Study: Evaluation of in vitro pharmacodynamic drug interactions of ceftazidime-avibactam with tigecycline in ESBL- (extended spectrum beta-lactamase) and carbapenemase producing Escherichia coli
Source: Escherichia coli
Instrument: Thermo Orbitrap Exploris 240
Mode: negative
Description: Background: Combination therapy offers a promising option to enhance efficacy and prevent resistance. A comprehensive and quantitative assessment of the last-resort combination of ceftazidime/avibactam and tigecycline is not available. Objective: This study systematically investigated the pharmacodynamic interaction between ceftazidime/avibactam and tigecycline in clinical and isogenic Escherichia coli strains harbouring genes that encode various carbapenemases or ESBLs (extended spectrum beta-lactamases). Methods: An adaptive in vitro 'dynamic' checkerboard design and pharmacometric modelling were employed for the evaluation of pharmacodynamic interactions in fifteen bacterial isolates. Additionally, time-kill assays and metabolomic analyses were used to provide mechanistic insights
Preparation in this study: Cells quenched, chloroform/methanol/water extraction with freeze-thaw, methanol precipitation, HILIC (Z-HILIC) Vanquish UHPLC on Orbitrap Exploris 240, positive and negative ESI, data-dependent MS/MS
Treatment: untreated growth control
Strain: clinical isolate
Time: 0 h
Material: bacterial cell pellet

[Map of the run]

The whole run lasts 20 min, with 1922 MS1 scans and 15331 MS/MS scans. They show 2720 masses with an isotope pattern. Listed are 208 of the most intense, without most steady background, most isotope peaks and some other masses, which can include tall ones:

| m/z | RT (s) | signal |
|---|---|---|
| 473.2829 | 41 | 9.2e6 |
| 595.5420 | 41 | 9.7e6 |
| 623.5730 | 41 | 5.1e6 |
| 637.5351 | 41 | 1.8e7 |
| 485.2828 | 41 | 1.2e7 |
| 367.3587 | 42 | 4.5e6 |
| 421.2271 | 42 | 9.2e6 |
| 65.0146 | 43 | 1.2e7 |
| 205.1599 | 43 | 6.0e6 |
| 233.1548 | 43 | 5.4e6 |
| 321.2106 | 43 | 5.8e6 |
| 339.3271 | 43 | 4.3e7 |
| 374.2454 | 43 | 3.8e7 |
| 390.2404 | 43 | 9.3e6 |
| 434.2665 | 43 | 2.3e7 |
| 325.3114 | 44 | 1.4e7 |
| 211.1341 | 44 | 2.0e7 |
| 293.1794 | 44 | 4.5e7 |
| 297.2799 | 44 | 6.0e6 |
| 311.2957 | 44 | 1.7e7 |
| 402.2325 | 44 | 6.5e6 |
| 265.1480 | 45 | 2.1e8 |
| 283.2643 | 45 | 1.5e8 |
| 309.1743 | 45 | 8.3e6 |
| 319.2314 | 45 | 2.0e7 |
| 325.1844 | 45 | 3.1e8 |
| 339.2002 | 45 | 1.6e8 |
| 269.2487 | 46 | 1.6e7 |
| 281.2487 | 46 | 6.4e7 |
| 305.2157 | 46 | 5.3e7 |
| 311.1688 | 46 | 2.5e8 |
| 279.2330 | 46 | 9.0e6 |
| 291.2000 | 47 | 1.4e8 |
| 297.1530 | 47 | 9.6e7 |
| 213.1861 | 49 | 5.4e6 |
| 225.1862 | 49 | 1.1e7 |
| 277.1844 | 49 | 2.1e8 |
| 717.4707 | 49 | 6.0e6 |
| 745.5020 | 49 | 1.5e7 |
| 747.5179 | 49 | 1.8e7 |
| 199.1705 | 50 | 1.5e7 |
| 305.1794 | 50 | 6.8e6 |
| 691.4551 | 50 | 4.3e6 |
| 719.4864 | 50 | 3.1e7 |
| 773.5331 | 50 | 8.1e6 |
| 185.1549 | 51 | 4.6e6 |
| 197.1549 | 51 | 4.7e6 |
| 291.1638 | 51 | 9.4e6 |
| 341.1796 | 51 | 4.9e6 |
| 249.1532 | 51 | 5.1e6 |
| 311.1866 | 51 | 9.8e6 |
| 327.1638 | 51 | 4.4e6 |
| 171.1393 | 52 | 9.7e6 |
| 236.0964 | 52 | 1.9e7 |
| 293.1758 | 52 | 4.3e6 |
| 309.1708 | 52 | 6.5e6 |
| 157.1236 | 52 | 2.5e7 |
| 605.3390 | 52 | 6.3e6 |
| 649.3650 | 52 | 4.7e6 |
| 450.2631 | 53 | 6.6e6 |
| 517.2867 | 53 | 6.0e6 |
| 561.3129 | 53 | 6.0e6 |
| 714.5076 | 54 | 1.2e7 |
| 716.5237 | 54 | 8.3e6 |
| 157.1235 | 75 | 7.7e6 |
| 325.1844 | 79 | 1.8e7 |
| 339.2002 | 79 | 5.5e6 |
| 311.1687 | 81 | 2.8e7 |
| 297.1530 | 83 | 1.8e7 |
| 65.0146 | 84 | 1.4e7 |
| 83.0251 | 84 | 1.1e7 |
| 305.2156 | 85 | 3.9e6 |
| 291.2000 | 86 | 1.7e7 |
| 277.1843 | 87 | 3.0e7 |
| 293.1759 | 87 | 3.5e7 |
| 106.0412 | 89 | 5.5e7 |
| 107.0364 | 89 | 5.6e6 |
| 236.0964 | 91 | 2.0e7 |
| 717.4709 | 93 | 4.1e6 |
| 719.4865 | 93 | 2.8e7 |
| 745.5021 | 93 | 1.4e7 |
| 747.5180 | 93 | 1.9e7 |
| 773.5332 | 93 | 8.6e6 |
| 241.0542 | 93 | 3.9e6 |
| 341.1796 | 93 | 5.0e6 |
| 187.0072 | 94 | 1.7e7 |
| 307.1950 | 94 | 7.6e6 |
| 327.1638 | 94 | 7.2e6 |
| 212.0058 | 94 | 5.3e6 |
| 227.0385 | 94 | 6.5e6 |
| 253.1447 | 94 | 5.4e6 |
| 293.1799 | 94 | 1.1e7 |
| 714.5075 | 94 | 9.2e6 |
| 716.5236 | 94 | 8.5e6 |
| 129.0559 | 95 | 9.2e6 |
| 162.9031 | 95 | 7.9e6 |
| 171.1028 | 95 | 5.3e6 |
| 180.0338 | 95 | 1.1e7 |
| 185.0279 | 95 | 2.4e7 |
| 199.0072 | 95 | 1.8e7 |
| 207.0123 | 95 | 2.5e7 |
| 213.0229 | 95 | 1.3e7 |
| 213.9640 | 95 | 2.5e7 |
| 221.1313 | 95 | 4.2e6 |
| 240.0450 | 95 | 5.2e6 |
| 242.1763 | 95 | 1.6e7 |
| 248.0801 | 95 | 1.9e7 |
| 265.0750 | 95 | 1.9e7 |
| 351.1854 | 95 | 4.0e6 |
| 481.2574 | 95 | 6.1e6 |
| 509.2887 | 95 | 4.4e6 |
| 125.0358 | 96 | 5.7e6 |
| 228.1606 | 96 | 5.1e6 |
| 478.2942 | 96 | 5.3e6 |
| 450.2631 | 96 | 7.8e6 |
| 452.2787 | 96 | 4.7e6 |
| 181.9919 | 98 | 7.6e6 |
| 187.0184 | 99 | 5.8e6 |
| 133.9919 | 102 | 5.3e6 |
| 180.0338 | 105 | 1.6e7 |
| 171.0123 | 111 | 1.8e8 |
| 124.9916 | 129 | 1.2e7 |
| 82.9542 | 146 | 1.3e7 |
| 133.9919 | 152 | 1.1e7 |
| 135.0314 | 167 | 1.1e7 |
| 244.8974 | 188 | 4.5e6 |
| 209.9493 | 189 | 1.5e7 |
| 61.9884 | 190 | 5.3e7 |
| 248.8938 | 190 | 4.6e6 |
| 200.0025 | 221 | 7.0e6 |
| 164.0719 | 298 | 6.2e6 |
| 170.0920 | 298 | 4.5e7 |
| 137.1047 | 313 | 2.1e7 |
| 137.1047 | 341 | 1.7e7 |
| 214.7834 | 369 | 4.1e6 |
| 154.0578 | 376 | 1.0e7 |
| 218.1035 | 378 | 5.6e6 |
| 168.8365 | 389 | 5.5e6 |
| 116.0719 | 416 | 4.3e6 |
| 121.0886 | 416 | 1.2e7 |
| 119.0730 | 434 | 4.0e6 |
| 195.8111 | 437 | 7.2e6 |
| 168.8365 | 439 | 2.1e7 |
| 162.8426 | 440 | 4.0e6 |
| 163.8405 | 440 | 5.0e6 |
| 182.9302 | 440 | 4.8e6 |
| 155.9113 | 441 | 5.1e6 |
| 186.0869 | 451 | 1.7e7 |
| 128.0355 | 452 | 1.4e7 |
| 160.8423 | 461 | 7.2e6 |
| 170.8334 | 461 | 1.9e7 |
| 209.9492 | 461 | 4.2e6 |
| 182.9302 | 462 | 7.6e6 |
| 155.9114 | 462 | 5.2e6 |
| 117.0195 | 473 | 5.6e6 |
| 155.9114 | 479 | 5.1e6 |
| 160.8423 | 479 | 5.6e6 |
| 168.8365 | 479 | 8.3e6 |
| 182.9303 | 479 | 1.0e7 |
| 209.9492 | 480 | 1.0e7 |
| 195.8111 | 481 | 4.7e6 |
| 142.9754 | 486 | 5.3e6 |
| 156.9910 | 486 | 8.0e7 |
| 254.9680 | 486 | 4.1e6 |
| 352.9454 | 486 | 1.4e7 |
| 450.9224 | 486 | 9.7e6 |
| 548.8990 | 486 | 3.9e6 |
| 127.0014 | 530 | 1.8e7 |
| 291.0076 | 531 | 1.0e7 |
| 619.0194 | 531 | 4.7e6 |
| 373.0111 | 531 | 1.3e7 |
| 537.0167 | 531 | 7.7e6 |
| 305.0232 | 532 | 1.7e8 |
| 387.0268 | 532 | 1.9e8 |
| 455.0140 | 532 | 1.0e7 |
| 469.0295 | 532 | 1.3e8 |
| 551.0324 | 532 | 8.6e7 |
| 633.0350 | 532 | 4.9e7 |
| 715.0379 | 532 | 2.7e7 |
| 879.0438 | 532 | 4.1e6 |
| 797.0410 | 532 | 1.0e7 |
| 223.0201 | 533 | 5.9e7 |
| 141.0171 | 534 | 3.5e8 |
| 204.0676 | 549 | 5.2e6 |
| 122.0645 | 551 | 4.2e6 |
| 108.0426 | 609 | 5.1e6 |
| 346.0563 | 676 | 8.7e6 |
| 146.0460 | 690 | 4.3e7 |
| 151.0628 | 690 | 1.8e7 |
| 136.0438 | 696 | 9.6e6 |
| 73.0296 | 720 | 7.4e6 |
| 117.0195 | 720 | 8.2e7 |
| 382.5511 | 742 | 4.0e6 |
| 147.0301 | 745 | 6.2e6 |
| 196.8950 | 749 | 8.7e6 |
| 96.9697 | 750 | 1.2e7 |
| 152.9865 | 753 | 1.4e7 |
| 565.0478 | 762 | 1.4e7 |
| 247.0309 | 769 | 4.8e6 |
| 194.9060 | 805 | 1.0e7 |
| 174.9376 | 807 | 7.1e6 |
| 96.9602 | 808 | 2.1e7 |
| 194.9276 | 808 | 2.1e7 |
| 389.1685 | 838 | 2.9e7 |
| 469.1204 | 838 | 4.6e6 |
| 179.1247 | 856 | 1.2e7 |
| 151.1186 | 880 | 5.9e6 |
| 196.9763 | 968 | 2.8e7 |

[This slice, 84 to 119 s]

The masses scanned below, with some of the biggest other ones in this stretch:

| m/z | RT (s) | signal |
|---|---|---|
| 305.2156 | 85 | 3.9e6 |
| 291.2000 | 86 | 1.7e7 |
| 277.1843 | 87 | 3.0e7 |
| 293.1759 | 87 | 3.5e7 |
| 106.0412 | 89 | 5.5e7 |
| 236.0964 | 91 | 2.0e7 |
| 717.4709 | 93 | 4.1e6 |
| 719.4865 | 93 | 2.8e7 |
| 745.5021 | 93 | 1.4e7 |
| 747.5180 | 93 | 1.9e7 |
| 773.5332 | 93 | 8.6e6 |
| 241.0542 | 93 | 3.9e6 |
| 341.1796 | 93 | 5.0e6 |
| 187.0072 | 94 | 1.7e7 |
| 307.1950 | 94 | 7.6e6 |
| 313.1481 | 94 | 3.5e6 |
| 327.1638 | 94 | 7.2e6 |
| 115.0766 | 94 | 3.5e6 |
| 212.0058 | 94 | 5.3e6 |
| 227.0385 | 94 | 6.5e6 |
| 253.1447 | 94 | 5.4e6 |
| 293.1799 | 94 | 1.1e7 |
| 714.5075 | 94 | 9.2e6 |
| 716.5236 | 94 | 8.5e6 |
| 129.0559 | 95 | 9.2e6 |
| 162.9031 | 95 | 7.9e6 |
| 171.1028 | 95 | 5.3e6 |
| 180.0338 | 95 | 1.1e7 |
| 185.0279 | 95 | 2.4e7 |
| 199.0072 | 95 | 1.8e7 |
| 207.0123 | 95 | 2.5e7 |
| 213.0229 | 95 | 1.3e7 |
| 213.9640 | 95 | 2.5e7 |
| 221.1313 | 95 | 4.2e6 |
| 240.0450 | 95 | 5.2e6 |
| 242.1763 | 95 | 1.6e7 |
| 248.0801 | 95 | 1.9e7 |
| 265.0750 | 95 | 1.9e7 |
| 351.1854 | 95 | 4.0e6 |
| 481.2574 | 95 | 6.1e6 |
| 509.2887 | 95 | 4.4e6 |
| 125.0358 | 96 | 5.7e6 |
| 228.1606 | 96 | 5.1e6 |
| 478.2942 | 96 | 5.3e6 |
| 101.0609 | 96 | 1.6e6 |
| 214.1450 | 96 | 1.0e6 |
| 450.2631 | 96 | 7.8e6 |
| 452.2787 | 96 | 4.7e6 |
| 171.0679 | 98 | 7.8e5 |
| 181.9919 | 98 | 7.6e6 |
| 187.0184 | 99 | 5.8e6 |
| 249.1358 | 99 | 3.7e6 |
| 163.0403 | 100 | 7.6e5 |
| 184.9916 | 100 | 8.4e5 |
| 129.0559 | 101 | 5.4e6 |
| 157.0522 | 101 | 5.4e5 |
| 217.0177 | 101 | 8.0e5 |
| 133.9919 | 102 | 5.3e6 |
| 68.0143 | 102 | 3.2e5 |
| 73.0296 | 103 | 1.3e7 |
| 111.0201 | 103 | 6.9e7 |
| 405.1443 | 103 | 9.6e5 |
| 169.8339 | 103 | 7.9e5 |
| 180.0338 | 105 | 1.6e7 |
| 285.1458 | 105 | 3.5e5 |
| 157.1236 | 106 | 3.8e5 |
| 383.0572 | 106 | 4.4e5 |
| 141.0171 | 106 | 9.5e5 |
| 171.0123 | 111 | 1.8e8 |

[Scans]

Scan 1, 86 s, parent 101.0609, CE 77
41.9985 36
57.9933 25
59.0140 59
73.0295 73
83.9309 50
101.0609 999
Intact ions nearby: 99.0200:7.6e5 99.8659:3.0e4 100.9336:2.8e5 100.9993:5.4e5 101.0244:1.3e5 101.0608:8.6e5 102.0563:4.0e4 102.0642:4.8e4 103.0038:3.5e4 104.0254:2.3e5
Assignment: Likely formula C5H10O2 ([M-H]-, ion C5H9O2-).
Fragment ions: 59.0140: C2H3O2- (C3H6 lost); 73.0295: C3H5O2- (C2H4 lost); 101.0609: C5H9O2- precursor
Ranked candidates for C5H10O2 [M-H]-: 2-methylbutanoate, CCC(C)C(=O)O 0.34; Pivalic acid, CC(C)(C)C(=O)O 0.09; Ethyl propionate, CCOC(=O)CC 0.06; something else 0.51

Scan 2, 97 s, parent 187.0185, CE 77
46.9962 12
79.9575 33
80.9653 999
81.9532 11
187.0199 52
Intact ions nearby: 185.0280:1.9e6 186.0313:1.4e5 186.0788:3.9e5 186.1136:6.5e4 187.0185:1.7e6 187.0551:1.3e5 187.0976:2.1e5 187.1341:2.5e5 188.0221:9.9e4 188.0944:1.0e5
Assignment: Likely formula C6H8N2O3S ([M-H]-, ion C6H7N2O3S-).
Fragment ions: 80.9653: HO3S-; 187.0199: C6H7N2O3S- precursor

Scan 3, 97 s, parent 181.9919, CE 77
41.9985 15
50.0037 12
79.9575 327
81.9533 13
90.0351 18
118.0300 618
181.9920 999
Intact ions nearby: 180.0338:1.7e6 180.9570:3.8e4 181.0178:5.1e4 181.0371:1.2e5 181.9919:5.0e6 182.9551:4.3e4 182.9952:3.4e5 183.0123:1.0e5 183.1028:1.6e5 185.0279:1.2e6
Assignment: Likely formula C7H5NO3S ([M-H]-, ion C7H4NO3S-).
Fragment ions: 118.0300: C7H4NO- (O2S lost); 181.9920: C7H4NO3S- precursor

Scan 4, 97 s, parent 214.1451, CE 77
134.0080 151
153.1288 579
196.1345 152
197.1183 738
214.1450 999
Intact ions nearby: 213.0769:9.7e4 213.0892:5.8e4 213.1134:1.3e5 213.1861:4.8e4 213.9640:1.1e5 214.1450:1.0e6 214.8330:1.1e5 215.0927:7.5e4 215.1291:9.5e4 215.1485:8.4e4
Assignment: Likely formula C11H21NO3 ([M-H]-, ion C11H20NO3-). Class: Fatty Acyls.
Fragment ions: 153.1288: C10H17O- (CH3NO2 lost); 196.1345: C11H18NO2- (H2O lost); 197.1183: C11H17O3- (NH3 lost); 214.1450: C11H20NO3- precursor
Ranked candidates for C11H21NO3 [M-H]-: 11-amino-11-oxoundecanoic acid, NC(=O)CCCCCCCCCC(=O)O (in silico) 0.15; something else 0.85

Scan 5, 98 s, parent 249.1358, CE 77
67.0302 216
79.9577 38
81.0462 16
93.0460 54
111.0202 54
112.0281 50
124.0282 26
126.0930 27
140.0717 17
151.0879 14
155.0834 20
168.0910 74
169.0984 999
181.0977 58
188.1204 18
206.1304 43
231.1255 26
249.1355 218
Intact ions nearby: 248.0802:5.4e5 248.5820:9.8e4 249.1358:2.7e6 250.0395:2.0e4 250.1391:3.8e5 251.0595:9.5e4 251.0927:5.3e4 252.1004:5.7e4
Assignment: [M-H]- of C12H18N4O2; a weak lead is Cyclo(histidyl-leucyl), CC(C)CC1NC(=O)C(Cc2cnc[nH]2)NC1=O or something close to it. Class: Carboxylic acids and derivatives.
Fragment ions: 67.0302: C3H3N2-; 93.0460: C5H5N2-; 111.0202: C4H3N2O2-; 169.0984: C8H13N2O2- (C4H4N2 lost); 181.0977: C9H13N2O2- (C3H4N2 lost); 206.1304: C11H16N3O- (HNCO lost); 249.1355: C12H17N4O2- precursor

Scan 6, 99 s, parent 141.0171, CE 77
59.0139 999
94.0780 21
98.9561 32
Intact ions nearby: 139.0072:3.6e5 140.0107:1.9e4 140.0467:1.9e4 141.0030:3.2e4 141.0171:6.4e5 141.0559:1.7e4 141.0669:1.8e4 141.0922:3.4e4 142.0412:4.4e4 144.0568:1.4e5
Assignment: Best ion formula, uncertain: C4H6NaO4-. This ion alone may not settle the call.
Fragment ions: 59.0139: C2H3O2- (C2H3NaO2 lost)

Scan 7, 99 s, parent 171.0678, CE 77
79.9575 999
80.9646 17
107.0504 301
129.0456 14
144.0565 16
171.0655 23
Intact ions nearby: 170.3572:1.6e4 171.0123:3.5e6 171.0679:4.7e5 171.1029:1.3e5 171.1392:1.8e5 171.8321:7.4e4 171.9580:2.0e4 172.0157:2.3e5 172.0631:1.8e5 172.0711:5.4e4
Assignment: Ion formula C9H7N4-; adduct and structure open. This scan alone may not settle the call. The spectrum may be mixed.

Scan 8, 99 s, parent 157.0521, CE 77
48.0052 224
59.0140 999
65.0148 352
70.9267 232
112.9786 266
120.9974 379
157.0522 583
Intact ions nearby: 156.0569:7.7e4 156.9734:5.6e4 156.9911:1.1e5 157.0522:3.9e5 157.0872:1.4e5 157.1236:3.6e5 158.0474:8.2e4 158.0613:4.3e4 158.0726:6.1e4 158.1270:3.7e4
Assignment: Ion formula C8H5N4-; adduct and structure open. This scan alone may not settle the call. The spectrum may be mixed.

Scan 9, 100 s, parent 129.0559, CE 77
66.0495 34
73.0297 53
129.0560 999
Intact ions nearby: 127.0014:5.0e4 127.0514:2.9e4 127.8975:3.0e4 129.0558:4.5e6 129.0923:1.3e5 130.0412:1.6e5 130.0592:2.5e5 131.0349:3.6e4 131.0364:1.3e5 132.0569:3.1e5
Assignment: Ion formula C6H9O3-; adduct and structure open. This scan alone may not settle the call.
Fragment ions: 73.0297: C3H5O2- (C3H4O lost); 129.0560: C6H9O3- precursor
Ranked candidates for C6H10O3 [M-H]-: Propionic anhydride, CCC(=O)OC(=O)CC 0.15; 3-oxopropyl propanoate, CCC(=O)OCCC=O 0.03; something else 0.82

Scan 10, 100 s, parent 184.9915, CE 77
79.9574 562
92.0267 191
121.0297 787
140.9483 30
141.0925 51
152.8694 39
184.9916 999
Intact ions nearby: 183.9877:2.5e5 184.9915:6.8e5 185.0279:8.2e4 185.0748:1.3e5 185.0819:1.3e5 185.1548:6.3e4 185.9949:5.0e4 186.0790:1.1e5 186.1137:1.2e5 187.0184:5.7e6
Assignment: Likely formula C7H6O4S ([M-H]-, ion C7H5O4S-).
Fragment ions: 92.0267: C6H4O-•; 121.0297: C7H5O2- (O2S lost); 184.9916: C7H5O4S- precursor
Ranked candidates for C7H6O4S [M-H]-: 4-formylbenzenesulfonic acid, O=Cc1ccc(S(=O)(=O)O)cc1 0.47; 3-formylbenzenesulfonic acid, O=Cc1cccc(S(=O)(=O)O)c1 0.04; 4,5-diethynyl-1,3,2-dioxathiane 2,2-dioxide, C#CC1COS(=O)(=O)OC1C#C 0.04; something else 0.45

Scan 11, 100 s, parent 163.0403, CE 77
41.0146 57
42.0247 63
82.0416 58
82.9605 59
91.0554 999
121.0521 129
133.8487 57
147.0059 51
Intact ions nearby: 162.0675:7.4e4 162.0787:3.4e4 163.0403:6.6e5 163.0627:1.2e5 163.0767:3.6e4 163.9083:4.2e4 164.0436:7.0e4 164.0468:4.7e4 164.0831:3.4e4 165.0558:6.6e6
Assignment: [M-H]- of C9H8O3; best candidate, uncertain: Phenylpyruvic acid, O=C(O)C(=O)Cc1ccccc1. Class: Benzene and substituted derivatives.
Fragment ions: 91.0554: C7H7- (C2O3 lost)
Ranked candidates for C9H8O3 [M-H]-: Phenylpyruvic acid, O=C(O)C(=O)Cc1ccccc1 0.57; 3-hydroxy-7-methyl-3H-2-benzofuran-1-one, Cc1cccc2c1C(=O)OC2O 0.03; something else 0.40

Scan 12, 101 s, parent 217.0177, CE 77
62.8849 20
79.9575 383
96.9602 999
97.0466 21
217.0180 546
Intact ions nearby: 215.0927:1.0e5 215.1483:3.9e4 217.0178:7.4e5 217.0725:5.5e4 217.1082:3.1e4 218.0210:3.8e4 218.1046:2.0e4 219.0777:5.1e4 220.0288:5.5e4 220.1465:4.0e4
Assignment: Ion formula C8H9O5S-; adduct and structure open.
Fragment ions: 96.9602: HO4S-; 217.0180: C8H9O5S- precursor

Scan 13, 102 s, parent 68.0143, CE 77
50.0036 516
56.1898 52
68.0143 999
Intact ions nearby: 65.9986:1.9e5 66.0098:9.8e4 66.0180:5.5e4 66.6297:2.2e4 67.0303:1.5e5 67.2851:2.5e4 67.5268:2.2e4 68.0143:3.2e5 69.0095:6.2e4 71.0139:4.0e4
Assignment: Likely formula C3H3NO ([M-H]-, ion C3H2NO-). This scan alone may not settle the call.
Fragment ions: 50.0036: C3N- (H2O lost); 68.0143: C3H2NO- precursor
Ranked candidates for C3H3NO [M-H]-: 2-aminocycloprop-2-en-1-one, Nc1cc1=O 0.13; Propiolamide, C#CC(N)=O 0.07; 2-hydroxyprop-2-enenitrile, C=C(O)C#N 0.04; something else 0.76

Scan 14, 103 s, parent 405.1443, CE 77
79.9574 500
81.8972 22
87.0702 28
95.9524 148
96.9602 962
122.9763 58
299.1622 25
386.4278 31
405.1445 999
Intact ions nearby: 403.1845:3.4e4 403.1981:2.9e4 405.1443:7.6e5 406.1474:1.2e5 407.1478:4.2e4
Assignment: Ranked ion formulas (unconfirmed): C14H29O11S-, score 0.11. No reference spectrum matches.

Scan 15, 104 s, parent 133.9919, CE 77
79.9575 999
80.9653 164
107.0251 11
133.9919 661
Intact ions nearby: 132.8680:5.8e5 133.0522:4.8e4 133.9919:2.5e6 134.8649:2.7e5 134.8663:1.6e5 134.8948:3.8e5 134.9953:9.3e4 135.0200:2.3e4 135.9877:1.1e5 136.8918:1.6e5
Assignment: Likely formula C3H5NO3S ([M-H]-, ion C3H4NO3S-).
Fragment ions: 80.9653: HO3S- (C3H3N lost); 133.9919: C3H4NO3S- precursor

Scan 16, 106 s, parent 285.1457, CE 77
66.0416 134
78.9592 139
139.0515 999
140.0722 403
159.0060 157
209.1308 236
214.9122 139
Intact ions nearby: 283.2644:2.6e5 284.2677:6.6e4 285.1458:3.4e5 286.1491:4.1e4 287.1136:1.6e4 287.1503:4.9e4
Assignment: Likely formula C13H22N2O5 ([M-H]-, ion C13H21N2O5-). Class: Carboxylic acids and derivatives.
Fragment ions: 139.0515: C6H7N2O2-; 140.0722: C7H10NO2-

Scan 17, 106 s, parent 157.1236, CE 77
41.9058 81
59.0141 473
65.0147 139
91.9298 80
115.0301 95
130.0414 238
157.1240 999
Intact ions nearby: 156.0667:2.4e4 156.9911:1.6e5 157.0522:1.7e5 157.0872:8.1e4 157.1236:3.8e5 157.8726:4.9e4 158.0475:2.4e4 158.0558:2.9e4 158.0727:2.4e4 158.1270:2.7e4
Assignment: Likely formula C9H18O2 ([M-H]-, ion C9H17O2-). The spectrum may be mixed.

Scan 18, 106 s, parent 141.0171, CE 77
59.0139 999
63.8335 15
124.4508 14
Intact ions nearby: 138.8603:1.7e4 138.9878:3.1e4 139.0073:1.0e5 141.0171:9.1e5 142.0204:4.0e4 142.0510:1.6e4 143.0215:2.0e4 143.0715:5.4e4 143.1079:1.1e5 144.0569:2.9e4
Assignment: Best ion formula, uncertain: C4H6NaO4-. This ion alone may not settle the call.
Fragment ions: 59.0139: C2H3O2- (C2H3NaO2 lost)

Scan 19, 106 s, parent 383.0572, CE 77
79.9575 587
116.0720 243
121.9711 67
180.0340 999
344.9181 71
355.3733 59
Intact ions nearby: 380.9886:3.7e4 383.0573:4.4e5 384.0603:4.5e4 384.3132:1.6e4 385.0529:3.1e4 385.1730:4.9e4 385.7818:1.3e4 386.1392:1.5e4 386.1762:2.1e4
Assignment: No formula scored well. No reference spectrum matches.

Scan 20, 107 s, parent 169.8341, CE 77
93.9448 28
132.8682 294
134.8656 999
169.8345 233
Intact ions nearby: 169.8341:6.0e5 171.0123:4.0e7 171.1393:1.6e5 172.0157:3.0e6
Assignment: Reads as inorganic or metal-containing ion. This scan alone may not settle the call.

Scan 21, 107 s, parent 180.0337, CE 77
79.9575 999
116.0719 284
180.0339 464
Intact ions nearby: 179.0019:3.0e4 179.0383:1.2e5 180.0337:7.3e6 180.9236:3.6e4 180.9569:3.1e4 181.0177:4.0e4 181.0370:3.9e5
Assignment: Likely formula C5H11NO4S ([M-H]-, ion C5H10NO4S-).
Fragment ions: 116.0719: C5H10NO2- (O2S lost); 180.0339: C5H10NO4S- precursor
Ranked candidates for C5H11NO4S [M-H]-: CC(C)C(N)C(=O)S(=O)(=O)O (in silico) 0.15; diethylamino(oxo)methanesulfonic acid, CCN(CC)C(=O)S(=O)(=O)O 0.06; Acamprosate, CC(=O)NCCCS(=O)(=O)O 0.04; 2-(propanoylamino)ethanesulfonic acid, CCC(=O)NCCS(=O)(=O)O 0.03; something else 0.72

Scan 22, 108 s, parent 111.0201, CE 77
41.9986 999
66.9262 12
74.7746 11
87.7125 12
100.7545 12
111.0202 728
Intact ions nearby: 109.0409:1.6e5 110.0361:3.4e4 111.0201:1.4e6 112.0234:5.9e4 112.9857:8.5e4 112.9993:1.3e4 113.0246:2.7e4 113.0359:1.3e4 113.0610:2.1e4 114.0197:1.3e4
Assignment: Ion formula C4H3N2O2-; adduct and structure open. This scan alone may not settle the call.
Fragment ions: 41.9986: CNO- (C3H3NO lost); 111.0202: C4H3N2O2- precursor

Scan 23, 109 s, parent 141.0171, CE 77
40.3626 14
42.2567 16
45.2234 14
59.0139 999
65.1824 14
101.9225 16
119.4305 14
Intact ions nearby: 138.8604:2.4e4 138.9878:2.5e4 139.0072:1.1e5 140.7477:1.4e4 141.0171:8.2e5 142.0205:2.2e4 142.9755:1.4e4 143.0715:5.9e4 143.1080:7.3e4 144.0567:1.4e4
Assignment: Best ion formula, uncertain: C4H6NaO4-. This ion alone may not settle the call.
Fragment ions: 59.0139: C2H3O2- (C2H3NaO2 lost)

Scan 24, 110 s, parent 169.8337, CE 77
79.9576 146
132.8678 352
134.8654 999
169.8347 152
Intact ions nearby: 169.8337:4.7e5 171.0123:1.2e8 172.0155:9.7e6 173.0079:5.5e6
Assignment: Reads as inorganic or metal-containing ion. This scan alone may not settle the call.

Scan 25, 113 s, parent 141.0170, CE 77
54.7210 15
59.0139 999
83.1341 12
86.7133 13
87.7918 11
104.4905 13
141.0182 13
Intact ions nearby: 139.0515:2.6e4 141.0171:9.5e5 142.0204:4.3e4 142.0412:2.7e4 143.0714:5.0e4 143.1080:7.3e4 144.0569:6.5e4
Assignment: Ion formula C4H6NaO4-; adduct and structure open. This ion alone may not settle the call.
Fragment ions: 59.0139: C2H3O2- (C2H3NaO2 lost); 141.0182: C4H6NaO4- precursor

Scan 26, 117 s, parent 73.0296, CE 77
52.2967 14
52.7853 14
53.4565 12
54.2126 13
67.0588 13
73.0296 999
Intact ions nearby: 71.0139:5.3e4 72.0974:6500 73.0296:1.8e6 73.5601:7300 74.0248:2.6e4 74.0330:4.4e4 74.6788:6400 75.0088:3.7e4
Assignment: Ion formula C3H5O2-; adduct and structure open. This scan alone may not settle the call.

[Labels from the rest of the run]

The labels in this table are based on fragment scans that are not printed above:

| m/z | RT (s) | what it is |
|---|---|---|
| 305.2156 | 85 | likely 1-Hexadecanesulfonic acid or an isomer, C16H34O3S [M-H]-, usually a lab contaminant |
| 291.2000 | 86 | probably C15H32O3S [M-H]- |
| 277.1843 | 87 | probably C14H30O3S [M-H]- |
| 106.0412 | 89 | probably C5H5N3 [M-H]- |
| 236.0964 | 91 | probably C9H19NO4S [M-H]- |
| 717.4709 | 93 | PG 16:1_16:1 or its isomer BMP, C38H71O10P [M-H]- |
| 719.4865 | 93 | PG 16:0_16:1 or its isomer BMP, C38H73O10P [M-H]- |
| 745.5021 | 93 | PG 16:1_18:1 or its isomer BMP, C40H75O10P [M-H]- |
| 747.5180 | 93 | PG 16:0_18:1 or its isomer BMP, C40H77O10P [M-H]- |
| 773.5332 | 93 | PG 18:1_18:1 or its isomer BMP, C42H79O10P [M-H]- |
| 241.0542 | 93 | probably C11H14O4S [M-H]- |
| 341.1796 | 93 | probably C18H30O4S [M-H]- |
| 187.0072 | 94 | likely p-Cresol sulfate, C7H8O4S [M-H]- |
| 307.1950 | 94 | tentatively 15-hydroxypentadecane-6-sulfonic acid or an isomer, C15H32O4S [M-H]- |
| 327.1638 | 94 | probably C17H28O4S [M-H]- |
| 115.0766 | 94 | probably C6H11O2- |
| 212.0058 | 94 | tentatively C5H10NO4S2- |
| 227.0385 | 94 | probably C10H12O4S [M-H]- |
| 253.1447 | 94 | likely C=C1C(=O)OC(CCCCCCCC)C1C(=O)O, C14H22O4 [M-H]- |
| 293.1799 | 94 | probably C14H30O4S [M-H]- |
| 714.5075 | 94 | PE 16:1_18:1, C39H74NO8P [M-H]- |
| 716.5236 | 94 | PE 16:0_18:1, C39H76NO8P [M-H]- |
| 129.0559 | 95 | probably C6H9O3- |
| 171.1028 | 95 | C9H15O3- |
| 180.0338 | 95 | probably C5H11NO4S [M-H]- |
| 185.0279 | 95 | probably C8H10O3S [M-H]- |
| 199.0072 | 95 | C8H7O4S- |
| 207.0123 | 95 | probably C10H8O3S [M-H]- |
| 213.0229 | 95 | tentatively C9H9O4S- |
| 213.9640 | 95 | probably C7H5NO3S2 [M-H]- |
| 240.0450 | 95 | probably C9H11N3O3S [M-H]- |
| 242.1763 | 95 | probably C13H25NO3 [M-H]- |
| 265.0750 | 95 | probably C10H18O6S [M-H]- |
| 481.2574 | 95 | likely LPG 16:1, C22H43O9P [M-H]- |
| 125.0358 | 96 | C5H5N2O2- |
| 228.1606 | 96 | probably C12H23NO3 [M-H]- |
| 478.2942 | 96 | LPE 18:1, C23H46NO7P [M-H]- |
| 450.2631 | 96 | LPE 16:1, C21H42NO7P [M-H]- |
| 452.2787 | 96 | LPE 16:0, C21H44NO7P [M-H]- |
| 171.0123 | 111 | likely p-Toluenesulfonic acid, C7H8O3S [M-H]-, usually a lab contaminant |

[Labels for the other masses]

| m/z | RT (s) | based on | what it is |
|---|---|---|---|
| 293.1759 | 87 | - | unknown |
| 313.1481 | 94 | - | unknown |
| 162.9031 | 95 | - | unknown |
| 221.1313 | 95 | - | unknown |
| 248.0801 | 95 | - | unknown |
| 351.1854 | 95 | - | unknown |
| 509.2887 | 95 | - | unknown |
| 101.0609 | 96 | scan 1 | probably C5H10O2 [M-H]- |
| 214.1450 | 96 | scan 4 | probably C11H21NO3 [M-H]- |
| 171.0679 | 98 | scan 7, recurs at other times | probably C9H7N4- (the spectrum may be mixed) (perhaps background, or a peak's tail) |
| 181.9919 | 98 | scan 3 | probably C7H5NO3S [M-H]- |
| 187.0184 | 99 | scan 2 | probably C6H8N2O3S [M-H]- |
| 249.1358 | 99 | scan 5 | tentatively Cyclo(histidyl-leucyl) or an isomer, C12H18N4O2 [M-H]- |
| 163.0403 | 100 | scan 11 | tentatively Phenylpyruvic acid, C9H8O3 [M-H]- |
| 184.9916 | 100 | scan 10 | probably C7H6O4S [M-H]- |
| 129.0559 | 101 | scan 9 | probably C6H9O3- |
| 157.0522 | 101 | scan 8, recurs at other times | probably C8H5N4- (the spectrum may be mixed) (perhaps background, or a peak's tail) |
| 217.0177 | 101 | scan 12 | C8H9O5S- |
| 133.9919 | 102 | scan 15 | probably C3H5NO3S [M-H]- |
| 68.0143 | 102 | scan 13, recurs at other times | probably C3H3NO [M-H]- (perhaps background, or a peak's tail) |
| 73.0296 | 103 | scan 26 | probably C3H5O2- |
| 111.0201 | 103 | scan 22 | probably C4H3N2O2- |
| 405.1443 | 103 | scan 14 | unknown |
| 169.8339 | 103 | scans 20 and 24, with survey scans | probably an isotope peak of 167.8370 |
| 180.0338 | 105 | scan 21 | probably C5H11NO4S [M-H]- |
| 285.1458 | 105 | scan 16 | probably C13H22N2O5 [M-H]- |
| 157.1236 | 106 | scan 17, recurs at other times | probably C9H18O2 [M-H]- (the spectrum may be mixed) (perhaps background, or a peak's tail) |
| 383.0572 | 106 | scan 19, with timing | probably [2M+Na-2H]- of the molecule that gives 180.0338 (C5H11NO4S) |
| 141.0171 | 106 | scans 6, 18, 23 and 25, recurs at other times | tentatively C4H6NaO4- (perhaps background, or a peak's tail) |

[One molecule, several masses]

- At 105 s, 2 masses probably come from one molecule, C5H11NO4S: 180.0338 [M-H]- and 383.0572 [2M+Na-2H]-.